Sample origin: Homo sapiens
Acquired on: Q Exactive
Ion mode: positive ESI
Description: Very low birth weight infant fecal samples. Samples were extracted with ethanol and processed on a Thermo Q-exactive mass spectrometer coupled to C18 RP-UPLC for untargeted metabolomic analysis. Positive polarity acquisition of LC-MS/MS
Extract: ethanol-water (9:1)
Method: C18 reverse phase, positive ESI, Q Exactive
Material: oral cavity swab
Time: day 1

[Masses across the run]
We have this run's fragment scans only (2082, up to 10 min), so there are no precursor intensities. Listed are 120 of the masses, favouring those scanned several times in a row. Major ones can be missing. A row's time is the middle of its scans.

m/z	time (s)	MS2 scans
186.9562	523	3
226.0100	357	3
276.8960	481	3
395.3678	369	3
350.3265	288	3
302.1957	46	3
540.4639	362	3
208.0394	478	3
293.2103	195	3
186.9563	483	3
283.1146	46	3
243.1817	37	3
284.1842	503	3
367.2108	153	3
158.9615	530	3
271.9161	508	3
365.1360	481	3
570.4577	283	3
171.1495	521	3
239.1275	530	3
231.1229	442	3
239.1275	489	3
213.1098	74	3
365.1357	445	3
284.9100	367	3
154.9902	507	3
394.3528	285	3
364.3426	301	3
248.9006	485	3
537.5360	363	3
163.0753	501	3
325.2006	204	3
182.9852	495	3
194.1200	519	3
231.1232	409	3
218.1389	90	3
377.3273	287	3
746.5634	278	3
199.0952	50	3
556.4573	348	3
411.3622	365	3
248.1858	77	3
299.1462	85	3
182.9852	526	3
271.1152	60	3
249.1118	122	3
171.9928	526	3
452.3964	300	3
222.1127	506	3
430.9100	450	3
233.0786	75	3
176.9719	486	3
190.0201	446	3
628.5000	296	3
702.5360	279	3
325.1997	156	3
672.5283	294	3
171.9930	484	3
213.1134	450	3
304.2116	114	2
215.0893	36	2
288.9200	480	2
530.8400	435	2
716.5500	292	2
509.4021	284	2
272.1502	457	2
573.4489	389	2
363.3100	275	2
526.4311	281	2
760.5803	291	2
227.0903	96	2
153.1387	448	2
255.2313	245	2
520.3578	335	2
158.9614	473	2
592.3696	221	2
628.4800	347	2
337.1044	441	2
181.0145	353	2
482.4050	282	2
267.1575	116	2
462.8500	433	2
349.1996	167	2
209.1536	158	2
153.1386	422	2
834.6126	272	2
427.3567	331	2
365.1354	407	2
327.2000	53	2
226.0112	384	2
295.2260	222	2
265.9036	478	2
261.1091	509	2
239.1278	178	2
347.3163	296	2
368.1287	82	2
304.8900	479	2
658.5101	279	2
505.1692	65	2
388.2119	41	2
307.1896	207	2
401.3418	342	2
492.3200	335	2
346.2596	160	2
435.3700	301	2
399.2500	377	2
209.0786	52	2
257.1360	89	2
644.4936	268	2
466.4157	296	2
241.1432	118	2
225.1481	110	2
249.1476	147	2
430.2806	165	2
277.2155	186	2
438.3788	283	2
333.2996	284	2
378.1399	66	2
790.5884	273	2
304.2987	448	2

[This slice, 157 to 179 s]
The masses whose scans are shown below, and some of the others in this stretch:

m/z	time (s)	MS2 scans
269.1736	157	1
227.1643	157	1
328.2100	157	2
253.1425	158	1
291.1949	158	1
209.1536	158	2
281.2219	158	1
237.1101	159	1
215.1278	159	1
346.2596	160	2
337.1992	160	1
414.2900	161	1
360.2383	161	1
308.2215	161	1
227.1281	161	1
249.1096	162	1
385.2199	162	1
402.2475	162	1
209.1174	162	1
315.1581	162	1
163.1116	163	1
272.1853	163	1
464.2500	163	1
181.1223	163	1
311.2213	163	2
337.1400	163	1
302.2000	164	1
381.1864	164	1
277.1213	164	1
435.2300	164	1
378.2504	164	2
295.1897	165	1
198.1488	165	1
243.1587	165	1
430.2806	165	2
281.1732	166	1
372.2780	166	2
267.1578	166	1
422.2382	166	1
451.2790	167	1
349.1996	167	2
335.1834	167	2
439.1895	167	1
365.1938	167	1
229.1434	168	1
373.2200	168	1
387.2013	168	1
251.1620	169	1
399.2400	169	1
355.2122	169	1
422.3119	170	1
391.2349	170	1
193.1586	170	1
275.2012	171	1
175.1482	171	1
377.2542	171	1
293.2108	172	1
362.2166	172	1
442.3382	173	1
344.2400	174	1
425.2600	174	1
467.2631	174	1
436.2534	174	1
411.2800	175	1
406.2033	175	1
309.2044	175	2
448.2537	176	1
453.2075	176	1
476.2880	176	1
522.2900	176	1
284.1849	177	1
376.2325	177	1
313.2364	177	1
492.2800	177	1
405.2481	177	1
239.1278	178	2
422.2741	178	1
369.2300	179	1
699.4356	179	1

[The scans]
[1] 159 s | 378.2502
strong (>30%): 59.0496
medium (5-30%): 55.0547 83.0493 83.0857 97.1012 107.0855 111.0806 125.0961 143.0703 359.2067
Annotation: C18H36NO7+; most likely C18H32O7 as [M+NH4]+. No structure assigned. Estimated probability 0.87.
Peak formulas, by exact mass:
- 55.0547 = C4H7+
- 59.0496 = C3H7O+
- 83.0493 = C5H7O+
- 83.0857 = C6H11+
- 97.1012 = C7H13+
- 107.0855 = C8H11+
- 111.0806 = C7H11O+
- 125.0961 = C8H13O+
- 143.0703 = C7H11O3+

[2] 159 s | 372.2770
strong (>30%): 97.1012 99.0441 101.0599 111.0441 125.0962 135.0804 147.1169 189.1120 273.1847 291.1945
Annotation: C20H38NO5+; most likely C20H34O5 as [M+NH4]+. No structure assigned. A better scan would help confirm this. Estimated probability 0.75.
Peak formulas, by exact mass:
- 97.1012 = C7H13+
- 99.0441 = C5H7O2+
- 101.0599 = C5H9O2+
- 111.0441 = C6H7O2+
- 125.0962 = C8H13O+
- 135.0804 = C9H11O+
- 147.1169 = C11H15+
- 189.1120 = C9H17O4+
- 273.1847 = C18H25O2+
- 291.1945 = C18H27O3+

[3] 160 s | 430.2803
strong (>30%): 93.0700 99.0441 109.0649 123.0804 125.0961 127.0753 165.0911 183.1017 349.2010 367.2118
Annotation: C22H40NO7+; most likely C22H36O7 as [M+NH4]+. No structure assigned. A better scan would help confirm this. Estimated probability 0.87.
Peak formulas, by exact mass:
- 93.0700 = C7H9+
- 99.0441 = C5H7O2+
- 109.0649 = C7H9O+
- 123.0804 = C8H11O+
- 125.0961 = C8H13O+
- 127.0753 = C7H11O2+
- 165.0911 = C10H13O2+
- 183.1017 = C10H15O3+
- 349.2010 = C20H29O5+
- 367.2118 = C20H31O6+

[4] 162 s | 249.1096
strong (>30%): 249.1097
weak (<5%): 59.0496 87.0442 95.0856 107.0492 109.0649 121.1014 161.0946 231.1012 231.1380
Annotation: C12H18NaO4+; most likely C12H18O4 as [M+Na]+. No structure assigned. Estimated probability 0.88.
Peak formulas, by exact mass:
- 59.0496 = C3H7O+
- 87.0442 = C4H7O2+
- 95.0856 = C7H11+
- 107.0492 = C7H7O+
- 109.0649 = C7H9O+
- 121.1014 = C9H13+
- 161.0946 = C9H14NaO+
- 249.1097 = C12H18NaO4+ (precursor)

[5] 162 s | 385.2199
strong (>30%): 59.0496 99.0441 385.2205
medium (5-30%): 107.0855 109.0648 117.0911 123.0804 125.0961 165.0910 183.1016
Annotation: Ion formula probably C20H33O7+. This ion alone may not settle the call. Estimated probability 0.56.
Peak formulas, by exact mass:
- 59.0496 = C3H7O+
- 99.0441 = C5H7O2+
- 107.0855 = C8H11+
- 109.0648 = C7H9O+
- 117.0911 = C6H13O2+
- 123.0804 = C8H11O+
- 125.0961 = C8H13O+
- 165.0910 = C10H13O2+
- 183.1016 = C10H15O3+
- 385.2205 = C20H33O7+ (precursor)

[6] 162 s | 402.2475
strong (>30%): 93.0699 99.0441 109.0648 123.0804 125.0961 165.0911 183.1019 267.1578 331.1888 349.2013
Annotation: Composition C20H36NO7+; not identified further. Estimated probability 1.00.
Peak formulas, by exact mass:
- 93.0699 = C7H9+
- 99.0441 = C5H7O2+
- 109.0648 = C7H9O+
- 123.0804 = C8H11O+
- 125.0961 = C8H13O+
- 165.0911 = C10H13O2+
- 183.1019 = C10H15O3+
- 267.1578 = C15H23O4+
- 331.1888 = C20H27O4+
- 349.2013 = C20H29O5+

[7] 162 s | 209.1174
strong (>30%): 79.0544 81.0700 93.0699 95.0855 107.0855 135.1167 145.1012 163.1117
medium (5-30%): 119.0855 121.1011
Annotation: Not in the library, but it fragments like Dihydroactinidiolide (CC1(C)CCCC2(C)OC(=O)C=C12) offset by +27.9949 = +CO. Formula C12H16O3, [M+H]+. Treat the relationship as a lead only.
Peak formulas, by exact mass:
- 79.0544 = C6H7+
- 81.0700 = C6H9+
- 93.0699 = C7H9+
- 95.0855 = C7H11+
- 107.0855 = C8H11+
- 119.0855 = C9H11+
- 121.1011 = C9H13+
- 135.1167 = C10H15+
- 145.1012 = C11H13+
- 163.1117 = C11H15O+

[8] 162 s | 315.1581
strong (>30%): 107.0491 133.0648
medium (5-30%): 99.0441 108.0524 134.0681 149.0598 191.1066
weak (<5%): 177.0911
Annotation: [M+H]+ of C19H22O4. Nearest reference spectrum Platyphyllonol, O=C(CCc1ccc(O)cc1)CC(O)CCc1ccc(O)cc1; the fit is partial, so an isomer is as likely. Compound class: Phenylpropanoids and polyketides / Diarylheptanoids.
Peak formulas, by exact mass:
- 107.0491 = C7H7O+
- 133.0648 = C9H9O+

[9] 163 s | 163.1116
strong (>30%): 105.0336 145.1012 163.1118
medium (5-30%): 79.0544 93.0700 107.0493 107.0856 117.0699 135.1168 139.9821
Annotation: Composition C11H15O+; not identified further. Estimated probability 1.00.
Peak formulas, by exact mass:
- 79.0544 = C6H7+
- 93.0700 = C7H9+
- 105.0336 = C7H5O+
- 107.0493 = C7H7O+
- 107.0856 = C8H11+
- 117.0699 = C9H9+
- 135.1168 = C10H15+
- 145.1012 = C11H13+
- 163.1118 = C11H15O+ (precursor)

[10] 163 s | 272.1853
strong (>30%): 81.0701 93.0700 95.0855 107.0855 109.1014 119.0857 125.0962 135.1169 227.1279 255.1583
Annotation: Composition C14H26NO4+; not identified further. Estimated probability 0.99.
Peak formulas, by exact mass:
- 81.0701 = C6H9+
- 93.0700 = C7H9+
- 95.0855 = C7H11+
- 107.0855 = C8H11+
- 109.1014 = C8H13+
- 119.0857 = C9H11+
- 125.0962 = C8H13O+
- 135.1169 = C10H15+
- 227.1279 = C12H19O4+
- 255.1583 = C14H23O4+

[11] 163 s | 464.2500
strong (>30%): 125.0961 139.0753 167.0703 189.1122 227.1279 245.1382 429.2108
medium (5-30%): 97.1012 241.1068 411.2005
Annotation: Ion formula probably C21H38NO10+.
Peak formulas, by exact mass:
- 97.1012 = C7H13+
- 125.0961 = C8H13O+
- 139.0753 = C8H11O2+
- 167.0703 = C9H11O3+
- 189.1122 = C9H17O4+
- 227.1279 = C12H19O4+
- 241.1068 = C12H17O5+
- 245.1382 = C12H21O5+
- 411.2005 = C21H31O8+
- 429.2108 = C21H33O9+

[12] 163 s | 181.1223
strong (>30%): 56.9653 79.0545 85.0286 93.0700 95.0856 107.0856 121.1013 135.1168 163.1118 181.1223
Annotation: Composition C11H17O2+; not identified further. Estimated probability 1.00.
Peak formulas, by exact mass:
- 79.0545 = C6H7+
- 85.0286 = C4H5O2+
- 93.0700 = C7H9+
- 95.0856 = C7H11+
- 107.0856 = C8H11+
- 121.1013 = C9H13+
- 135.1168 = C10H15+
- 163.1118 = C11H15O+
- 181.1223 = C11H17O2+ (precursor)

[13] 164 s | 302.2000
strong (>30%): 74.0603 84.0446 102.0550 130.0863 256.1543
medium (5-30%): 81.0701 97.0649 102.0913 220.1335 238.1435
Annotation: By mass alone: 102.0550 C4H8NO2+, 84.0446 C4H6NO+, 81.0701 C6H9+, 74.0603 C3H8NO+.

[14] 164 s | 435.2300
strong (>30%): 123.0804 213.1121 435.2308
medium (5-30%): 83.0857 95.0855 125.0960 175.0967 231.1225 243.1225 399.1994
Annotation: Ion formula probably C26H36KO3+. This ion alone may not settle the call. Estimated probability 0.69.
Peak formulas, by exact mass:
- 83.0857 = C6H11+
- 95.0855 = C7H11+
- 123.0804 = C8H11O+
- 125.0960 = C8H13O+
- 435.2308 = C26H36KO3+ (precursor)

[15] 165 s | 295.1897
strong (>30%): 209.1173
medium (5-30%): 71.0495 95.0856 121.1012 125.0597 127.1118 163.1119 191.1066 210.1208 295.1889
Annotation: C17H27O4+; most likely C17H26O4 as [M+H]+. No structure assigned. Estimated probability 0.86.
Peak formulas, by exact mass:
- 71.0495 = C4H7O+
- 95.0856 = C7H11+
- 121.1012 = C9H13+
- 125.0597 = C7H9O2+
- 127.1118 = C8H15O+
- 163.1119 = C11H15O+
- 191.1066 = C12H15O2+
- 209.1173 = C12H17O3+
- 295.1889 = C17H27O4+ (precursor)

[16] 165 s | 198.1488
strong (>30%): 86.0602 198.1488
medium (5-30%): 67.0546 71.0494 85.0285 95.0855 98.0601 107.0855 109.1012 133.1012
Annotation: Ion formula probably C11H20NO2+. Estimated probability 0.81.
Peak formulas, by exact mass:
- 67.0546 = C5H7+
- 71.0494 = C4H7O+
- 85.0285 = C4H5O2+
- 86.0602 = C4H8NO+
- 95.0855 = C7H11+
- 98.0601 = C5H8NO+
- 107.0855 = C8H11+
- 109.1012 = C8H13+
- 133.1012 = C10H13+
- 198.1488 = C11H20NO2+ (precursor)

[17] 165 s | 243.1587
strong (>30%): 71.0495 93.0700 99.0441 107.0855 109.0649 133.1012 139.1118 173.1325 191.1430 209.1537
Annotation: C13H23O4+; most likely C13H22O4 as [M+H]+. No structure assigned. Estimated probability 0.90.
Peak formulas, by exact mass:
- 71.0495 = C4H7O+
- 93.0700 = C7H9+
- 99.0441 = C5H7O2+
- 107.0855 = C8H11+
- 109.0649 = C7H9O+
- 133.1012 = C10H13+
- 139.1118 = C9H15O+

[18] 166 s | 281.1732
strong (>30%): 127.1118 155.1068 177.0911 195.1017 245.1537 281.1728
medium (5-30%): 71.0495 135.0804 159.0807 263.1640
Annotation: Composition C16H25O4+; not identified further. Estimated probability 0.99.
Peak formulas, by exact mass:
- 71.0495 = C4H7O+
- 127.1118 = C8H15O+
- 135.0804 = C9H11O+
- 155.1068 = C9H15O2+
- 177.0911 = C11H13O2+
- 195.1017 = C11H15O3+
- 245.1537 = C16H21O2+
- 263.1640 = C16H23O3+
- 281.1728 = C16H25O4+ (precursor)

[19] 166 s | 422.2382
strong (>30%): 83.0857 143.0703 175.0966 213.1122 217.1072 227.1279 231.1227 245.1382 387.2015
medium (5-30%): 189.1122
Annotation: Ion formula probably C19H36NO9+.
Peak formulas, by exact mass:
- 83.0857 = C6H11+
- 143.0703 = C7H11O3+
- 175.0966 = C8H15O4+
- 189.1122 = C9H17O4+
- 213.1122 = C11H17O4+
- 217.1072 = C10H17O5+
- 227.1279 = C12H19O4+
- 231.1227 = C11H19O5+
- 245.1382 = C12H21O5+
- 387.2015 = C19H31O8+

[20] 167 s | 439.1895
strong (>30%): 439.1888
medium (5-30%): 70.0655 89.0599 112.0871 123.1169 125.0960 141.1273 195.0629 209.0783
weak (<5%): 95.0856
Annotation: By mass alone: 123.1169 C9H15+, 95.0856 C7H11+, 89.0599 C4H9O2+, 70.0655 C4H8N+.

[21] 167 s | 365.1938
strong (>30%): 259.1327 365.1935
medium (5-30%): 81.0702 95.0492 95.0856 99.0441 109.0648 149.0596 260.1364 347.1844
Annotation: Ion formula probably C20H29O6+. A better scan would help confirm this. Estimated probability 0.83.
Peak formulas, by exact mass:
- 81.0702 = C6H9+
- 95.0492 = C6H7O+
- 95.0856 = C7H11+
- 99.0441 = C5H7O2+
- 109.0648 = C7H9O+
- 149.0596 = C9H9O2+
- 259.1327 = C16H19O3+
- 347.1844 = C20H27O5+
- 365.1935 = C20H29O6+ (precursor)

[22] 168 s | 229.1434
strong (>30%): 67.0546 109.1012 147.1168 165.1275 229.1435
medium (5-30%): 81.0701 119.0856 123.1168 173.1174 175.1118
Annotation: Tentatively the lipid FA 12:2;O2 (C12H20O4, [M+H]+). Estimated probability 0.68.
Peak formulas, by exact mass:
- 67.0546 = C5H7+
- 81.0701 = C6H9+
- 109.1012 = C8H13+
- 119.0856 = C9H11+
- 123.1168 = C9H15+
- 147.1168 = C11H15+
- 165.1275 = C11H17O+
- 173.1174 = C9H17O3+
- 175.1118 = C12H15O+
- 229.1435 = C12H21O4+ (precursor)

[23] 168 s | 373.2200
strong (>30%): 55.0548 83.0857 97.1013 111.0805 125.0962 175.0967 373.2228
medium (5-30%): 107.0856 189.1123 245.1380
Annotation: C19H33O7+; most likely C19H32O7 as [M+H]+. No structure assigned. Estimated probability 0.71.
Peak formulas, by exact mass:
- 55.0548 = C4H7+
- 83.0857 = C6H11+
- 97.1013 = C7H13+
- 107.0856 = C8H11+
- 111.0805 = C7H11O+
- 125.0962 = C8H13O+
- 175.0967 = C8H15O4+
- 189.1123 = C9H17O4+
- 245.1380 = C12H21O5+
- 373.2228 = C19H33O7+ (precursor)

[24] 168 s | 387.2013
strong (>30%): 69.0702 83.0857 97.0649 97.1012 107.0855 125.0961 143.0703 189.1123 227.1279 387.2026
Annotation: C19H31O8+; most likely C19H30O8 as [M+H]+. No structure assigned. A better scan would help confirm this. Estimated probability 0.71.
Peak formulas, by exact mass:
- 69.0702 = C5H9+
- 83.0857 = C6H11+
- 97.0649 = C6H9O+
- 97.1012 = C7H13+
- 107.0855 = C8H11+
- 125.0961 = C8H13O+
- 143.0703 = C7H11O3+
- 189.1123 = C9H17O4+
- 227.1279 = C12H19O4+
- 387.2026 = C19H31O8+ (precursor)

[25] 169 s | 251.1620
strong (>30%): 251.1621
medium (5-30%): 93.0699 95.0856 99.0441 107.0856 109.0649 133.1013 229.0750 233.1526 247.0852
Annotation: Neutral losses: H2O to 233.1526. By mass alone: 95.0856 C7H11+.

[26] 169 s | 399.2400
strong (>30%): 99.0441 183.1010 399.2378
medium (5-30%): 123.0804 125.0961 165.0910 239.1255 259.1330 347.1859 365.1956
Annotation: Ion formula probably C21H35O7+. A better scan would help confirm this. Estimated probability 0.70.
Peak formulas, by exact mass:
- 99.0441 = C5H7O2+
- 123.0804 = C8H11O+
- 125.0961 = C8H13O+
- 165.0910 = C10H13O2+
- 183.1010 = C10H15O3+
- 347.1859 = C20H27O5+
- 365.1956 = C20H29O6+
- 399.2378 = C21H35O7+ (precursor)

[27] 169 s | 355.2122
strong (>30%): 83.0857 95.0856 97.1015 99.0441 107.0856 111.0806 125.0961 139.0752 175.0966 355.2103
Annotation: Elutes with scan 23, and together they fit one molecule, C19H32O7, as [M+H]+ there and [M+H-H2O]+ here. That would make the ion C19H31O6+.
Peak formulas, by exact mass:
- 83.0857 = C6H11+
- 95.0856 = C7H11+
- 97.1015 = C7H13+
- 99.0441 = C5H7O2+
- 107.0856 = C8H11+
- 111.0806 = C7H11O+
- 125.0961 = C8H13O+
- 139.0752 = C8H11O2+
- 175.0966 = C8H15O4+
- 355.2103 = C19H31O6+ (precursor)

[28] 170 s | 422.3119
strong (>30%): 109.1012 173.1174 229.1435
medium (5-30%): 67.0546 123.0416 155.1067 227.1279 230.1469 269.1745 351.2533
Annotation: Probably MG 18:1;O3, C21H40O7, as [M+NH4]+. Estimated probability 0.73.
Peak formulas, by exact mass:
- 67.0546 = C5H7+
- 109.1012 = C8H13+
- 155.1067 = C9H15O2+
- 173.1174 = C9H17O3+
- 227.1279 = C12H19O4+
- 229.1435 = C12H21O4+
- 351.2533 = C21H35O4+

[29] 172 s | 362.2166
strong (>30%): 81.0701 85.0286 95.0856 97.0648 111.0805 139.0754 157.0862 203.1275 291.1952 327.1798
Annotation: C17H32NO7+; most likely C17H28O7 as [M+NH4]+. No structure assigned. Estimated probability 0.95.
Peak formulas, by exact mass:
- 81.0701 = C6H9+
- 85.0286 = C4H5O2+
- 95.0856 = C7H11+
- 97.0648 = C6H9O+
- 111.0805 = C7H11O+
- 139.0754 = C8H11O2+
- 157.0862 = C8H13O3+
- 203.1275 = C10H19O4+
- 327.1798 = C17H27O6+
Structure candidates for C17H28O7 [M+NH4]+, most likely first:
- Monic acid A, CC(=CC(=O)O)CC1OCC(CC2OC2C(C)C(C)O)C(O)C1O (0.28)
- none of these (0.72)

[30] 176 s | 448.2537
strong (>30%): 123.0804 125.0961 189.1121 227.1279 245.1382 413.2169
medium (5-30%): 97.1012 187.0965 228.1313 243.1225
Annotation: Ion formula probably C21H38NO9+.
Peak formulas, by exact mass:
- 97.1012 = C7H13+
- 123.0804 = C8H11O+
- 125.0961 = C8H13O+
- 187.0965 = C9H15O4+
- 189.1121 = C9H17O4+
- 227.1279 = C12H19O4+
- 243.1225 = C12H19O5+
- 245.1382 = C12H21O5+
- 413.2169 = C21H33O8+

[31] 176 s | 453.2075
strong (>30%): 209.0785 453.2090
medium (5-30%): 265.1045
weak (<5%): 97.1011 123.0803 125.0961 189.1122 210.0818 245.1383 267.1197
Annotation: C21H34NaO9+; most likely C21H34O9 as [M+Na]+. No structure assigned. Estimated probability 0.88.
Peak formulas, by exact mass:
- 97.1011 = C7H13+
- 123.0803 = C8H11O+
- 125.0961 = C8H13O+
- 189.1122 = C9H17O4+
- 209.0785 = C9H14NaO4+
- 245.1383 = C12H21O5+
- 265.1045 = C12H18NaO5+
- 267.1197 = C12H20NaO5+
- 453.2090 = C21H34NaO9+ (precursor)

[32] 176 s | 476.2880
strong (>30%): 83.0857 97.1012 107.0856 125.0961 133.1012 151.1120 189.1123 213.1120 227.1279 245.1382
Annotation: Ion formula probably C23H42NO9+. A better scan would help confirm this. Estimated probability 0.72.
Peak formulas, by exact mass:
- 83.0857 = C6H11+
- 97.1012 = C7H13+
- 107.0856 = C8H11+
- 125.0961 = C8H13O+
- 133.1012 = C10H13+
- 151.1120 = C10H15O+
- 189.1123 = C9H17O4+
- 213.1120 = C11H17O4+
- 227.1279 = C12H19O4+
- 245.1382 = C12H21O5+

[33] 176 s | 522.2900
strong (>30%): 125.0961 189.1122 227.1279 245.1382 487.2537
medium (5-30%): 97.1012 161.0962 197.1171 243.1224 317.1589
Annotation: Ion formula probably C24H44NO11+.
Peak formulas, by exact mass:
- 97.1012 = C7H13+
- 125.0961 = C8H13O+
- 161.0962 = C11H13O+
- 189.1122 = C9H17O4+
- 197.1171 = C11H17O3+
- 227.1279 = C12H19O4+
- 243.1224 = C12H19O5+
- 245.1382 = C12H21O5+
- 317.1589 = C15H25O7+
- 487.2537 = C24H39O10+

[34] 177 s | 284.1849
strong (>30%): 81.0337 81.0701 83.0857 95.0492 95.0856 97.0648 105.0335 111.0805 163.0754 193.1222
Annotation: C15H26NO4+; most likely C15H22O4 as [M+NH4]+. No structure assigned. Estimated probability 0.76.
Peak formulas, by exact mass:
- 81.0337 = C5H5O+
- 81.0701 = C6H9+
- 83.0857 = C6H11+
- 95.0492 = C6H7O+
- 95.0856 = C7H11+
- 97.0648 = C6H9O+
- 105.0335 = C7H5O+
- 111.0805 = C7H11O+
- 193.1222 = C12H17O2+

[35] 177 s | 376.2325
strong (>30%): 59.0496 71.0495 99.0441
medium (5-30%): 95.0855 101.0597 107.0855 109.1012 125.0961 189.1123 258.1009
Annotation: C18H34NO7+; most likely C18H30O7 as [M+NH4]+. No structure assigned. A better scan would help confirm this. Estimated probability 0.80.
Peak formulas, by exact mass:
- 59.0496 = C3H7O+
- 71.0495 = C4H7O+
- 95.0855 = C7H11+
- 99.0441 = C5H7O2+
- 101.0597 = C5H9O2+
- 107.0855 = C8H11+
- 109.1012 = C8H13+
- 125.0961 = C8H13O+
- 189.1123 = C9H17O4+

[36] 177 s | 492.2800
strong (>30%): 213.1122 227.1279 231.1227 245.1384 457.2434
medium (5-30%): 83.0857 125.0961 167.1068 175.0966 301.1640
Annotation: Ion formula probably C23H42NO10+.
Peak formulas, by exact mass:
- 83.0857 = C6H11+
- 125.0961 = C8H13O+
- 167.1068 = C10H15O2+
- 175.0966 = C8H15O4+
- 213.1122 = C11H17O4+
- 227.1279 = C12H19O4+
- 231.1227 = C11H19O5+
- 245.1384 = C12H21O5+
- 301.1640 = C15H25O6+
- 457.2434 = C23H37O9+

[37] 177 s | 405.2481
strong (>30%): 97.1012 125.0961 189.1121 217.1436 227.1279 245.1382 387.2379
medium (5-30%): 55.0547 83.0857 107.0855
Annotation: Ion formula probably C20H37O8+.
Peak formulas, by exact mass:
- 55.0547 = C4H7+
- 83.0857 = C6H11+
- 97.1012 = C7H13+
- 107.0855 = C8H11+
- 125.0961 = C8H13O+
- 189.1121 = C9H17O4+
- 217.1436 = C11H21O4+
- 227.1279 = C12H19O4+
- 245.1382 = C12H21O5+
- 387.2379 = C20H35O7+

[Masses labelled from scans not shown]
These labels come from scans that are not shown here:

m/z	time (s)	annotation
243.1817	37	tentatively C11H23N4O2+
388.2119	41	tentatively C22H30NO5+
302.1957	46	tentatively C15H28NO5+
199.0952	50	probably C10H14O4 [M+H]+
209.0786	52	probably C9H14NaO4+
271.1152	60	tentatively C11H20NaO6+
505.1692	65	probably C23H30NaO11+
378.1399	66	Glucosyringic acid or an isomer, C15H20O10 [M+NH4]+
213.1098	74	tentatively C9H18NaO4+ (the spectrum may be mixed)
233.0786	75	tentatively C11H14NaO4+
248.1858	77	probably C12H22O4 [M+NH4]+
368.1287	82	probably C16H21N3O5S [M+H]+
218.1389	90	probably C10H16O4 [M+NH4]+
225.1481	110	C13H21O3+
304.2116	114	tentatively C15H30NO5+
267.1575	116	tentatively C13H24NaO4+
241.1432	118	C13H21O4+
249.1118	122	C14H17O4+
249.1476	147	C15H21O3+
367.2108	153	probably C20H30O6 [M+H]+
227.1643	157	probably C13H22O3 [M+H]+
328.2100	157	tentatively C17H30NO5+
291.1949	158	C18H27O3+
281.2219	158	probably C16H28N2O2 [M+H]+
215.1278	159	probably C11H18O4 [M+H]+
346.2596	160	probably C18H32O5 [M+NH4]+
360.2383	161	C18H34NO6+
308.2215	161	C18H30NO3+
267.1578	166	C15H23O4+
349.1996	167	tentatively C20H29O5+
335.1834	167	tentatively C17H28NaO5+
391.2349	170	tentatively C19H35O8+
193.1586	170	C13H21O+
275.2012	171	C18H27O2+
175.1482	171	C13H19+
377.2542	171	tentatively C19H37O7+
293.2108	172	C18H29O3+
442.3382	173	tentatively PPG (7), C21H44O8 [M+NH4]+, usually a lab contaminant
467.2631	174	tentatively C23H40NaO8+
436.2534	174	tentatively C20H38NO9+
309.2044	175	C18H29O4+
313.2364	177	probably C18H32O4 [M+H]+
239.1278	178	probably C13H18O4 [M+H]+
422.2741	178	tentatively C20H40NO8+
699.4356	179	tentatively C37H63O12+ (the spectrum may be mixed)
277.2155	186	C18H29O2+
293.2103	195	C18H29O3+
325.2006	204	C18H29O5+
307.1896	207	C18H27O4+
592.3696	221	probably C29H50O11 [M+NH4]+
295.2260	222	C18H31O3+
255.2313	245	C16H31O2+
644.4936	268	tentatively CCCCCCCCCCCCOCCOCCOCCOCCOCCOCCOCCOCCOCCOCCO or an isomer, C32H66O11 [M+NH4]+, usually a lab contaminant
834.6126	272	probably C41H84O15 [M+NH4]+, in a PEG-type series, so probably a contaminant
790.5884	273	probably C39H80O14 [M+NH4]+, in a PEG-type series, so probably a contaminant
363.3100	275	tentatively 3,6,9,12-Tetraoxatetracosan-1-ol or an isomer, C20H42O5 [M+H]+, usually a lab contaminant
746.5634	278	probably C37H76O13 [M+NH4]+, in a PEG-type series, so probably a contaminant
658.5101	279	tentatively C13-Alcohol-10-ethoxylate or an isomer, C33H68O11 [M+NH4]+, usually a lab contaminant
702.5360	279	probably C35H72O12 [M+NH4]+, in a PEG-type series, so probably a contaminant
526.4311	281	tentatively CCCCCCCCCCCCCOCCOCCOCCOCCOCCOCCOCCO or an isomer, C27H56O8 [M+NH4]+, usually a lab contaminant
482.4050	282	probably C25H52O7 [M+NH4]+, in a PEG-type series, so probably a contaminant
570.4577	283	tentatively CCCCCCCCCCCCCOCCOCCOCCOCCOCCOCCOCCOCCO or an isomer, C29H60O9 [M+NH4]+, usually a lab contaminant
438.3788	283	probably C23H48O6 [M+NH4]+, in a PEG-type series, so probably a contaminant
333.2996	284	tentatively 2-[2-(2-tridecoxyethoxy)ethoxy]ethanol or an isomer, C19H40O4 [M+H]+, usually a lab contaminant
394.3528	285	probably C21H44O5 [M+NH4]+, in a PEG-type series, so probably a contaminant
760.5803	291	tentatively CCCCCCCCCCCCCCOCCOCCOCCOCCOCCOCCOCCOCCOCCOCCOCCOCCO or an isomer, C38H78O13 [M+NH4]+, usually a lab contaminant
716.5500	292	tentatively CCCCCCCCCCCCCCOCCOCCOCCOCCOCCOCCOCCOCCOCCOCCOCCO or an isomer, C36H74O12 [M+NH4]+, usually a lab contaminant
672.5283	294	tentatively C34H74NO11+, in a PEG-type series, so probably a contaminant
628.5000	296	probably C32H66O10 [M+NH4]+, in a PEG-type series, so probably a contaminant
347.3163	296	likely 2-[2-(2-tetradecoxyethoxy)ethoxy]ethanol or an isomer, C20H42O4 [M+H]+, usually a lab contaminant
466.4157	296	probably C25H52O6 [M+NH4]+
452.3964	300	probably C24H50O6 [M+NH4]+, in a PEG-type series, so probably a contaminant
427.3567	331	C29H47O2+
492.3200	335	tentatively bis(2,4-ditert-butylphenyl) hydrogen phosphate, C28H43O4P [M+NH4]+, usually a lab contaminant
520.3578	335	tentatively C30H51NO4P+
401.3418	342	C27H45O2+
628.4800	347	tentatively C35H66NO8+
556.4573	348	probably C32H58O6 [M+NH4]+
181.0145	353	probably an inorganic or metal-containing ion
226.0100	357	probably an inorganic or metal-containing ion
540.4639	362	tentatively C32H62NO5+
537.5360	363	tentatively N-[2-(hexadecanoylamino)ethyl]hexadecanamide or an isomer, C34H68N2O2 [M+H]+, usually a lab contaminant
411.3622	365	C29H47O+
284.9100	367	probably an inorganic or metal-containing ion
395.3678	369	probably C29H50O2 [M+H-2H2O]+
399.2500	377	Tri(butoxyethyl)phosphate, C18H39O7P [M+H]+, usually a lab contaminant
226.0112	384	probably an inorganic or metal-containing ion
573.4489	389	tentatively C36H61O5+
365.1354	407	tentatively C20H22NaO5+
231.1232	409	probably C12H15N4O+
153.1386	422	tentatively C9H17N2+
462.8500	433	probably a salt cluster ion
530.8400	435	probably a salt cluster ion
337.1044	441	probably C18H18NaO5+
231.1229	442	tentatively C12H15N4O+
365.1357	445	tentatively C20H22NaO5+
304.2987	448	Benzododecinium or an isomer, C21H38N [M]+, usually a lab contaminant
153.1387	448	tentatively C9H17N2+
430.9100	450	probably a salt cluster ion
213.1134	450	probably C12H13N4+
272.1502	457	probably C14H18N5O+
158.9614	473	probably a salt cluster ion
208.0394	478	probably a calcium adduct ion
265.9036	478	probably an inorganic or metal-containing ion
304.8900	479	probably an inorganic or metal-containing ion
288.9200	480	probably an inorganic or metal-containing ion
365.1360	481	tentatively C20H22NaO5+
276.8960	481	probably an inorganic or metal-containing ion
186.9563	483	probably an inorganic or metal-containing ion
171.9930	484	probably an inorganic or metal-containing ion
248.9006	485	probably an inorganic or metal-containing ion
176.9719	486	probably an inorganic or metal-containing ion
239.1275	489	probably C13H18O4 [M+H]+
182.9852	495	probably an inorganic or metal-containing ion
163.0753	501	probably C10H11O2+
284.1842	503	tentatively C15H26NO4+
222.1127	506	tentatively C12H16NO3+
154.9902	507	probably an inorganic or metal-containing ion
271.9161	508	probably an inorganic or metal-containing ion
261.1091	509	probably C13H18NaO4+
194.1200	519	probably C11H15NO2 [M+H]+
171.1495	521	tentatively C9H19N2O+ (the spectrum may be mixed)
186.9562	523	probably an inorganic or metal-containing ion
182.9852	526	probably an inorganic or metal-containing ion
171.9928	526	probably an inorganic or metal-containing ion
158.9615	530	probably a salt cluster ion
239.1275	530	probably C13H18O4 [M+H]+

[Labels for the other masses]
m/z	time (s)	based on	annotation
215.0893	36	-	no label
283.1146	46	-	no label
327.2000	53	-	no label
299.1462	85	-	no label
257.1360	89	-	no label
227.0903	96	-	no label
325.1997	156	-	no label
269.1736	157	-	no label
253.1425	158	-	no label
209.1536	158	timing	probably [M+H-H2O]+ of the molecule that gives 227.1643 (C13H22O3)
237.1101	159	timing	probably [M+Na]+ of the molecule that gives 215.1278 (C11H18O4)
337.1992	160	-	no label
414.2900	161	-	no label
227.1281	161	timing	probably [M+H]+ of the molecule that gives 249.1096 (C12H18O4)
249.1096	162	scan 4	probably C12H18O4 [M+Na]+
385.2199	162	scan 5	tentatively C20H33O7+
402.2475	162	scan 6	C20H36NO7+
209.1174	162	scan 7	probably C12H16O3 [M+H]+
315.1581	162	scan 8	tentatively Platyphyllonol or an isomer, C19H22O4 [M+H]+
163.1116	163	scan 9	C11H15O+
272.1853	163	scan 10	C14H26NO4+
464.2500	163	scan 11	tentatively C21H38NO10+
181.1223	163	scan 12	C11H17O2+
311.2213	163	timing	probably [M+H-H2O]+ of the molecule that gives 346.2596 (C18H32O5)
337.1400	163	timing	probably [M+Na]+ of the molecule that gives 315.1581 (tentatively Platyphyllonol or an isomer)
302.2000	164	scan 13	no label
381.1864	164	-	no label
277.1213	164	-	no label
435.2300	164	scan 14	tentatively C26H36KO3+
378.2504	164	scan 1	probably C18H32O7 [M+NH4]+
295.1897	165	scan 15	probably C17H26O4 [M+H]+
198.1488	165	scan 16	tentatively C11H20NO2+
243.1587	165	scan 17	probably C13H22O4 [M+H]+
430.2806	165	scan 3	probably C22H36O7 [M+NH4]+
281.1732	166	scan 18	C16H25O4+
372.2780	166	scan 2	probably C20H34O5 [M+NH4]+
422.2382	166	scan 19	tentatively C19H36NO9+
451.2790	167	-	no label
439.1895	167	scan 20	no label
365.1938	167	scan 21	tentatively C20H29O6+
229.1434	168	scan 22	tentatively FA 12:2;O2, C12H20O4 [M+H]+
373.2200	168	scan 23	probably C19H32O7 [M+H]+
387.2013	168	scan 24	probably C19H30O8 [M+H]+
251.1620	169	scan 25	no label
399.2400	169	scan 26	tentatively C21H35O7+
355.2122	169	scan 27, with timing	probably [M+H-H2O]+ of the molecule that gives 373.2200 (C19H32O7)
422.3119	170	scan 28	likely MG 18:1;O3, C21H40O7 [M+NH4]+
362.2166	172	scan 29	probably C17H28O7 [M+NH4]+
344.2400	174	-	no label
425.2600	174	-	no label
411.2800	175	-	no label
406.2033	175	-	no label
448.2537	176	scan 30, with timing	probably [M+NH4]+ of the molecule that gives 453.2075 (C21H34O9)
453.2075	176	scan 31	probably C21H34O9 [M+Na]+
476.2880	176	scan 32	tentatively C23H42NO9+
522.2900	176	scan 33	tentatively C24H44NO11+
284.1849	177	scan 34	probably C15H22O4 [M+NH4]+
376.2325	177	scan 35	probably C18H30O7 [M+NH4]+
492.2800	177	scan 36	tentatively C23H42NO10+
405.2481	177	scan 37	tentatively C20H37O8+
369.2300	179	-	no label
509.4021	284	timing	probably [M+H]+ of the molecule that gives 526.4311 (tentatively CCCCCCCCCCCCCOCCOCCOCCOCCOCCOCCOCCO or an isomer), usually a lab contaminant
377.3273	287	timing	probably [M+H]+ of the molecule that gives 394.3528 (C21H44O5), in a PEG-type series, so probably a contaminant
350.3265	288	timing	probably [M+NH4]+ of the molecule that gives 333.2996 (tentatively 2-[2-(2-tridecoxyethoxy)ethoxy]ethanol or an isomer), usually a lab contaminant
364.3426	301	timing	probably [M+NH4]+ of the molecule that gives 347.3163 (likely 2-[2-(2-tetradecoxyethoxy)ethoxy]ethanol or an isomer), usually a lab contaminant
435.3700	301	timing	probably [M+H]+ of the molecule that gives 452.3964 (C24H50O6), in a PEG-type series, so probably a contaminant
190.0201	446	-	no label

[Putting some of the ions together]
- At 157 s, 2 masses probably come from one molecule, C13H22O3: 227.1643 [M+H]+ and 209.1536 [M+H-H2O]+.
- At 159 s, 2 masses probably come from one molecule, C11H18O4: 215.1278 [M+H]+ and 237.1101 [M+Na]+.
- At 160 s, 2 masses probably come from one molecule, C18H32O5: 346.2596 [M+NH4]+ and 311.2213 [M+H-H2O]+.
- At 162 s, 2 masses probably come from one molecule, C12H18O4: 249.1096 [M+Na]+ and 227.1281 [M+H]+.
- At 162 s, 2 masses probably come from one molecule, tentatively Platyphyllonol or an isomer (C19H22O4): 315.1581 [M+H]+ and 337.1400 [M+Na]+.
- At 168 s, 2 masses probably come from one molecule, C19H32O7: 373.2200 [M+H]+ and 355.2122 [M+H-H2O]+.
- At 176 s, 2 masses probably come from one molecule, C21H34O9: 453.2075 [M+Na]+ and 448.2537 [M+NH4]+.
- At 281 s, 2 masses probably come from one molecule, tentatively CCCCCCCCCCCCCOCCOCCOCCOCCOCCOCCOCCO or an isomer (C27H56O8), usually a lab contaminant: 526.4311 [M+NH4]+ and 509.4021 [M+H]+.
- At 284 s, 2 masses probably come from one molecule, tentatively 2-[2-(2-tridecoxyethoxy)ethoxy]ethanol or an isomer (C19H40O4), usually a lab contaminant: 333.2996 [M+H]+ and 350.3265 [M+NH4]+.
- At 285 s, 2 masses probably come from one molecule, C21H44O5, in a PEG-type series, so probably a contaminant: 394.3528 [M+NH4]+ and 377.3273 [M+H]+.
- At 296 s, 2 masses probably come from one molecule, likely 2-[2-(2-tetradecoxyethoxy)ethoxy]ethanol or an isomer (C20H42O4), usually a lab contaminant: 347.3163 [M+H]+ and 364.3426 [M+NH4]+.
- At 300 s, 2 masses probably come from one molecule, C24H50O6, in a PEG-type series, so probably a contaminant: 452.3964 [M+NH4]+ and 435.3700 [M+H]+.